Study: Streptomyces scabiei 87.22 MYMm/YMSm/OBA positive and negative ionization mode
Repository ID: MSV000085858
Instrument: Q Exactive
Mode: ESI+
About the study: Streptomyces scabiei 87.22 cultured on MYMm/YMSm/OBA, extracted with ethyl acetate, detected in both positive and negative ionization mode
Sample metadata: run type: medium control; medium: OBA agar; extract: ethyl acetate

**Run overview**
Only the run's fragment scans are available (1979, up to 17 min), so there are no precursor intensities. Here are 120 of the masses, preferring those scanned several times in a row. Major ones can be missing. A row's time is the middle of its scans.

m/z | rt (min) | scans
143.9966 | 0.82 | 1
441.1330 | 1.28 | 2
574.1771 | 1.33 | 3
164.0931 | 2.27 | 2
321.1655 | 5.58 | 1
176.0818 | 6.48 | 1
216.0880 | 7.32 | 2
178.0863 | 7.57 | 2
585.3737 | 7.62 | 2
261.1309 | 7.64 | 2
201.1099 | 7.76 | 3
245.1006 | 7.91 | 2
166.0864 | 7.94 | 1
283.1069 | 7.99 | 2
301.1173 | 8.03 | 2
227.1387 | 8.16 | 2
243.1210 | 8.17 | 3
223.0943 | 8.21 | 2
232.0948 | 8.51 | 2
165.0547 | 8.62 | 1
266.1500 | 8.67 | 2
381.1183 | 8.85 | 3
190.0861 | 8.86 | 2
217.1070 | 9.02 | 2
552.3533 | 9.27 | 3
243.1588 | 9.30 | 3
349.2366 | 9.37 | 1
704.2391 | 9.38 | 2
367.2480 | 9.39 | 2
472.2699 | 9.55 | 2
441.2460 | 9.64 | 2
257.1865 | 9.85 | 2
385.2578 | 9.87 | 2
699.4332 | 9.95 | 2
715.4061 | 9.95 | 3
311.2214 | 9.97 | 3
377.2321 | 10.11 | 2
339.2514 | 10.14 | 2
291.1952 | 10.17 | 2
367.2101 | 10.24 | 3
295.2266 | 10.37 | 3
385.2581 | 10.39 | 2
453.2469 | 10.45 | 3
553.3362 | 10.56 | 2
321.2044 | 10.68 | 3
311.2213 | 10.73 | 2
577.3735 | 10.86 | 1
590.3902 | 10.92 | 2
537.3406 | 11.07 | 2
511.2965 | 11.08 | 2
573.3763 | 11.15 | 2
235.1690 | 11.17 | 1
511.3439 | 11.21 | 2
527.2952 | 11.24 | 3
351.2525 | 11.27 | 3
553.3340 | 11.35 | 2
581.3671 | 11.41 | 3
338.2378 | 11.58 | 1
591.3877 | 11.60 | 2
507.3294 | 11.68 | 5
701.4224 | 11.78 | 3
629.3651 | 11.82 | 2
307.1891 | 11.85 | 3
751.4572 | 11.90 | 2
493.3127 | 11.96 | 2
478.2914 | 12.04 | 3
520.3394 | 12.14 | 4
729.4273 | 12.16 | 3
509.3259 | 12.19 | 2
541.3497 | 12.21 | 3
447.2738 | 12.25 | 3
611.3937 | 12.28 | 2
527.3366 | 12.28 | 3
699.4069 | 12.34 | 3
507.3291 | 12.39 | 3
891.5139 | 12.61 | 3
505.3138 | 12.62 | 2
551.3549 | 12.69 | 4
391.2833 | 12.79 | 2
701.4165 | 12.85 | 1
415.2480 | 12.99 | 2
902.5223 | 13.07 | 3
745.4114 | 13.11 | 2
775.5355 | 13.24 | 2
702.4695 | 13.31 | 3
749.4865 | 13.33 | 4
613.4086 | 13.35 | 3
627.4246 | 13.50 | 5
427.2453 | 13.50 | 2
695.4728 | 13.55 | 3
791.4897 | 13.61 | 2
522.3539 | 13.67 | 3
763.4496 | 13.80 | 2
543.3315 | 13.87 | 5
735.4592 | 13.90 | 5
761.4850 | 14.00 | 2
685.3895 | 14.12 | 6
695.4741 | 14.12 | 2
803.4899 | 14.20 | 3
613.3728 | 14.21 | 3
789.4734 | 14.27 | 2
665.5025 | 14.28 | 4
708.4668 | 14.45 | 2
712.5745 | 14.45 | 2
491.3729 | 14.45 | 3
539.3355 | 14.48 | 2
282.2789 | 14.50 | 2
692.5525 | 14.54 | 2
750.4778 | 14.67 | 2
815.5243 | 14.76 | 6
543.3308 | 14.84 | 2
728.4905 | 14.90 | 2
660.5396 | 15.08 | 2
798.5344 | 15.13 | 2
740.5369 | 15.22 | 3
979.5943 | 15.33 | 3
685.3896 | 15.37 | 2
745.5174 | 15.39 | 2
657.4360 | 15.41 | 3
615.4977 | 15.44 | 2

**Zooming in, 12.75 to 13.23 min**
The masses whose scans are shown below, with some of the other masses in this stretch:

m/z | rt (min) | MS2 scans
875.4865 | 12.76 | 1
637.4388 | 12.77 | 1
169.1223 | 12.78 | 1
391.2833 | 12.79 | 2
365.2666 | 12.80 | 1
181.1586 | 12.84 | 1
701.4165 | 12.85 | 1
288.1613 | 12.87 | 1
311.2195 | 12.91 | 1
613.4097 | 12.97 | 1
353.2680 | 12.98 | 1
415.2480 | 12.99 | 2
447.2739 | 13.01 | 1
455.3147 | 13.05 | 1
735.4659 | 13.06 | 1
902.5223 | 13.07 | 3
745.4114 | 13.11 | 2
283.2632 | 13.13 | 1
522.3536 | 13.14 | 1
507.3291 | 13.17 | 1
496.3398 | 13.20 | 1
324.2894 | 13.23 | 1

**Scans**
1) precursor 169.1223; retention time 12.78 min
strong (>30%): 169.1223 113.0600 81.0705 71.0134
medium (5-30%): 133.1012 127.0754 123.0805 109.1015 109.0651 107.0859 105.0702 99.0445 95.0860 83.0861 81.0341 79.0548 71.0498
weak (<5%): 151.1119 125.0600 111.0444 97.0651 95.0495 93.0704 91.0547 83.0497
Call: Peaks explained: 113.0600 C6H9O2+, 99.0445 C5H7O2+, 81.0705 C6H9+, 71.0134 C3H3O2+. Likely formula C10H16O2 ([M+H]+, ion C10H17O2+). Estimated probability 0.98.

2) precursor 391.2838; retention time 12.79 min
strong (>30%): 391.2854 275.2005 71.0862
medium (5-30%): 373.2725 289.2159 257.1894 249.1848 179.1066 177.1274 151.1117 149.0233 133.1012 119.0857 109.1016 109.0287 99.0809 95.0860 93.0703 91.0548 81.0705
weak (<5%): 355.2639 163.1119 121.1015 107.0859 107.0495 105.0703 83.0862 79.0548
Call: Assigned ions: 275.2005 C18H27O2+, 249.1848 C16H25O2+, 179.1066 C11H15O2+, 99.0809 C6H11O+, 81.0705 C6H9+, 71.0862 C5H11+. Ion formula C24H39O4+; adduct and structure open. Estimated probability 0.98.

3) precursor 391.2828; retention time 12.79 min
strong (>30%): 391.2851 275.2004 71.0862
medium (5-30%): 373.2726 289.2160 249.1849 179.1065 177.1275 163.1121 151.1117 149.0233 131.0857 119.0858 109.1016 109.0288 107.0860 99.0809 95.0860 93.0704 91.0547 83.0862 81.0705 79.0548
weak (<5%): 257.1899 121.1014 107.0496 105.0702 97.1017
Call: Assigned ions: 275.2004 C18H27O2+, 71.0862 C5H11+. Ion formula C24H39O4+; adduct and structure open. Estimated probability 0.98.

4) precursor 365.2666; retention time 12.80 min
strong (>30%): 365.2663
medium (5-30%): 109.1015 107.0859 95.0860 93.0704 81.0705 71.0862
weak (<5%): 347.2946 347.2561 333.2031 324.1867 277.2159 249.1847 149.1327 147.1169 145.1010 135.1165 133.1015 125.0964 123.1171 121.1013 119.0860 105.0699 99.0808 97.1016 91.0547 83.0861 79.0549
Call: Neutral losses: H2O to 347.2561. By mass alone: 109.1015 C8H13+, 107.0859 C8H11+, 95.0860 C7H11+, 93.0704 C7H9+, 81.0705 C6H9+. Formula candidates: C20H38NaO4+ 0.09.

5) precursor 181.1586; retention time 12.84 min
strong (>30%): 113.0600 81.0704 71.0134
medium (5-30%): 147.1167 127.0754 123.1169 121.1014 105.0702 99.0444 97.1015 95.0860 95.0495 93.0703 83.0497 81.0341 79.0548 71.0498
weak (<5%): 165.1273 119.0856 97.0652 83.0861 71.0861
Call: Assigned product ions: 95.0860 C7H11+, 81.0704 C6H9+, 81.0341 C5H5O+. Best ion formula, uncertain: C12H21O+. Some main peaks are unassigned, so the spectrum may be mixed.

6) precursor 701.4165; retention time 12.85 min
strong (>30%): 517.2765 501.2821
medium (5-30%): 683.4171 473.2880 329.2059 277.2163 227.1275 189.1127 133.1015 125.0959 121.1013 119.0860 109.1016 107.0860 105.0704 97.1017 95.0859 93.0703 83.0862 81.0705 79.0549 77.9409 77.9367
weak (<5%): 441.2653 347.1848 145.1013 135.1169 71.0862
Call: By mass alone: 125.0959 C8H13O+, 109.1016 C8H13+, 97.1017 C7H13+, 95.0859 C7H11+, 81.0705 C6H9+.

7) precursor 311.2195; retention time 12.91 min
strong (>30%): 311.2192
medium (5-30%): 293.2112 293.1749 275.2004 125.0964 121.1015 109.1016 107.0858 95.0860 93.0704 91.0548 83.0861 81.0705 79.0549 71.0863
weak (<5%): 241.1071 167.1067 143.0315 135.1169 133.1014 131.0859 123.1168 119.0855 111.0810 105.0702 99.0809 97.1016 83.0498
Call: Best ion formula, uncertain: C16H32NaO4+. The call may need more than this one scan. Estimated probability 0.54.

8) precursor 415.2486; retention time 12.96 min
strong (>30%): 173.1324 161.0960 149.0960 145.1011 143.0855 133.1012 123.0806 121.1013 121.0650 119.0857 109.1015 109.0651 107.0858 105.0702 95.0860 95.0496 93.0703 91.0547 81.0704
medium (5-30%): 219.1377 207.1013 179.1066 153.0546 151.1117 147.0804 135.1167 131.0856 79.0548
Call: Fragment formulas: 161.0960 C11H13O+, 133.1012 C10H13+, 119.0857 C9H11+, 107.0858 C8H11+, 105.0702 C8H9+, 95.0496 C6H7O+. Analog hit: Atranone B | COC1=C(C(C)C)C2CC=C(C)C3OC(C)(O)C4C(=O)OC(=C(C)CCC2(C)OC1=O)C34 | [M+H]+ | delta -31.9898 | -O2. That gives C25H34O5 ([M+H]+). The link is tentative.

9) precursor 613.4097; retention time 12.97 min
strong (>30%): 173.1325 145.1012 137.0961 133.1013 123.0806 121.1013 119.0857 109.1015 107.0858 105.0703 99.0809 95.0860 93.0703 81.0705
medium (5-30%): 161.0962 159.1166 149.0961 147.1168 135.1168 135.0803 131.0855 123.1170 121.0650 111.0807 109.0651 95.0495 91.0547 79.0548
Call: Fragment formulas: 121.1013 C9H13+, 109.1015 C8H13+, 107.0858 C8H11+, 95.0860 C7H11+, 93.0703 C7H9+, 81.0705 C6H9+. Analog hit: carbenoxolone | CC1(C(=O)O)CCC2(C)CCC3(C)C(=CC(=O)C4C5(C)CCC(OC(=O)CCC(=O)O)C(C)(C)C5CCC43C)C2C1 | [M+H]+ | delta +42.0470 | +C3H6. So [M+H]+ of C37H56O7. The formula is firmer than the structure.

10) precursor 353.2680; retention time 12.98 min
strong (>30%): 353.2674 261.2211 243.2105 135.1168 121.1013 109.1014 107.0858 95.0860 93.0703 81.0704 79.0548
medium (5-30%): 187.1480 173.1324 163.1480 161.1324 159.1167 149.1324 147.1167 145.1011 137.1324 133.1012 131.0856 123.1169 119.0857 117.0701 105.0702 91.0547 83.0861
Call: Fragments: 261.2211 C18H29O+, 81.0704 C6H9+. Lipid MG 18:3 (C21H36O4, [M+H]+); chains and positions are not fixed. Estimated probability 0.93.

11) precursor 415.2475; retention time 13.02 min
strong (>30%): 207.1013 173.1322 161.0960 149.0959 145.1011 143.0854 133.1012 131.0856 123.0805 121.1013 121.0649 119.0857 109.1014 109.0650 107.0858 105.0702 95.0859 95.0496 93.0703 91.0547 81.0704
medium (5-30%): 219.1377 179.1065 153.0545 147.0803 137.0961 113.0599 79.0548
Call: Fragments: 161.0960 C11H13O+, 133.1012 C10H13+, 109.0650 C7H9O+, 107.0858 C8H11+, 105.0702 C8H9+, 95.0496 C6H7O+. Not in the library, but it fragments like Atranone B (COC1=C(C(C)C)C2CC=C(C)C3OC(C)(O)C4C(=O)OC(=C(C)CCC2(C)OC1=O)C34) offset by -31.9898 = -O2. Formula C25H34O5, [M+H]+. Treat the relationship as a lead only.

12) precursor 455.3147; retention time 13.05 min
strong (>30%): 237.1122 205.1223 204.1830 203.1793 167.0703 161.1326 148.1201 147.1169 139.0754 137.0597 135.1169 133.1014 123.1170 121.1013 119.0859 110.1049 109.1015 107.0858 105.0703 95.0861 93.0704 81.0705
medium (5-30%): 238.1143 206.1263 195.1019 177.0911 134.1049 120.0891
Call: Peaks explained: 203.1793 C15H23+, 109.1015 C8H13+. Likely formula C29H42O4 ([M+H]+, ion C29H43O4+). Estimated probability 0.76.

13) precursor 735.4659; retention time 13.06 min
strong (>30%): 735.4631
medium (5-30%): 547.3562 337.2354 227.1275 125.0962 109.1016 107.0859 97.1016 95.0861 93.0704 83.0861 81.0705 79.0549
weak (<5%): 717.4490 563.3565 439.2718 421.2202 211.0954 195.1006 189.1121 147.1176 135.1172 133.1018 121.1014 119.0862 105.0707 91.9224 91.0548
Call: By mass alone: 125.0962 C8H13O+, 109.1016 C8H13+, 107.0859 C8H11+, 97.1016 C7H13+, 95.0861 C7H11+.

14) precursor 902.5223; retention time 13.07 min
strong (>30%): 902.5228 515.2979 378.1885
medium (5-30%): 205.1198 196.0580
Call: Fragment formulas: 515.2979 C28H44NaO7+, 378.1885 C18H29NNaO6+. Likely formula C47H77NO14 ([M+Na]+, ion C47H77NNaO14+). Estimated probability 0.76.

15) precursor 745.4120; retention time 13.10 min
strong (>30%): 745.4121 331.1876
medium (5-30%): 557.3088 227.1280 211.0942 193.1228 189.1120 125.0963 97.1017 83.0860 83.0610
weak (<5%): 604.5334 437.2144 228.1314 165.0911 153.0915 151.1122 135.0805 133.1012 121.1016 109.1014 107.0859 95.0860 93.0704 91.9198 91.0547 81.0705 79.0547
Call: By mass alone: 125.0963 C8H13O+, 97.1017 C7H13+, 83.0860 C6H11+, 83.0610 C4H7N2+, 81.0705 C6H9+. Formula candidates: C36H61N2O14+ 0.15.

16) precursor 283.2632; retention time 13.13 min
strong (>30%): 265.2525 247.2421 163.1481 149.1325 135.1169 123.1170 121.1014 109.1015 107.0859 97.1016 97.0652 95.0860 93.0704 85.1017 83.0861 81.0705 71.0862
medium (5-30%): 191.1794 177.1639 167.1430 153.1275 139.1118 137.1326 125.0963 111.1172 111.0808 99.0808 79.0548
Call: [M+H]+ of C18H34O2. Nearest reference: FA 18:1; the fit is partial.

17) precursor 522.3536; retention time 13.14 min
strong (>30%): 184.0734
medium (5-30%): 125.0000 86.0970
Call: Fragments: 184.0734 C5H15NO4P+, 125.0000 C2H6O4P+, 86.0970 C5H12N+. Level 3: LPC 18:1 | C26H52NO7P | [M+H]+.

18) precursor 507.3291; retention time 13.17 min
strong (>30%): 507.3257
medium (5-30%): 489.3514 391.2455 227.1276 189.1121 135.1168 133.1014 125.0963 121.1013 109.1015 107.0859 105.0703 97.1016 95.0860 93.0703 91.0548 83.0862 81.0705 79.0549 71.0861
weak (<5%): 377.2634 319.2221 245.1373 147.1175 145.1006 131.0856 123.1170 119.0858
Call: By mass alone: 125.0963 C8H13O+, 109.1015 C8H13+, 97.1016 C7H13+, 95.0860 C7H11+, 81.0705 C6H9+. Formula candidates: C27H48NaO7+ 0.25.

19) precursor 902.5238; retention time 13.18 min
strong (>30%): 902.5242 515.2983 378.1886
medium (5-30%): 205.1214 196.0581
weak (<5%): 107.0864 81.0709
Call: Peaks explained: 515.2983 C28H44NaO7+, 378.1886 C18H29NNaO6+, 196.0581 C7H11NNaO4+. Likely formula C47H77NO14 ([M+Na]+, ion C47H77NNaO14+). Estimated probability 0.74.

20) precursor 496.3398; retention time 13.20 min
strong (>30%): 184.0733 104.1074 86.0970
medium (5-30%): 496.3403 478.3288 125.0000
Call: Peaks explained: 184.0733 C5H15NO4P+, 125.0000 C2H6O4P+, 104.1074 C5H14NO+, 86.0970 C5H12N+. Lipid: LPC 16:0 (C24H50NO7P, [M+H]+).

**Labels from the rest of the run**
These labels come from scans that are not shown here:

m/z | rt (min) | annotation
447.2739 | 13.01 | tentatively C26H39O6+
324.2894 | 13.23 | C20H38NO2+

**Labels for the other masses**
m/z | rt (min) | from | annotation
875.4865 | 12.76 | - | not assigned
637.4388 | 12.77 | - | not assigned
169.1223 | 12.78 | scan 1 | probably C10H16O2 [M+H]+
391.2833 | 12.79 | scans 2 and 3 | C24H39O4+
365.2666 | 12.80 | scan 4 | not assigned
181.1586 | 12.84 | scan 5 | tentatively C12H21O+ (the spectrum may be mixed)
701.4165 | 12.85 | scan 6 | not assigned
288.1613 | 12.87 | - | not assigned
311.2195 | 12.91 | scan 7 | tentatively C16H32NaO4+
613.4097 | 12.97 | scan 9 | probably C37H56O7 [M+H]+
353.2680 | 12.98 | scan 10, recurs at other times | MG 18:3, C21H36O4 [M+H]+ (perhaps background, or a peak's tail)
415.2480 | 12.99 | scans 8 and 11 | probably C25H34O5 [M+H]+
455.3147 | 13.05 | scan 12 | probably C29H42O4 [M+H]+
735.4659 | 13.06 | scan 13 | not assigned
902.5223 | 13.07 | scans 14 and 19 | probably C47H77NO14 [M+Na]+
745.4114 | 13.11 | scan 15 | not assigned
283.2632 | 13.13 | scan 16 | tentatively FA 18:1 or an isomer, C18H34O2 [M+H]+
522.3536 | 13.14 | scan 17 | LPC 18:1, C26H52NO7P [M+H]+
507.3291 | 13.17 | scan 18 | not assigned
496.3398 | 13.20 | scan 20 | LPC 16:0, C24H50NO7P [M+H]+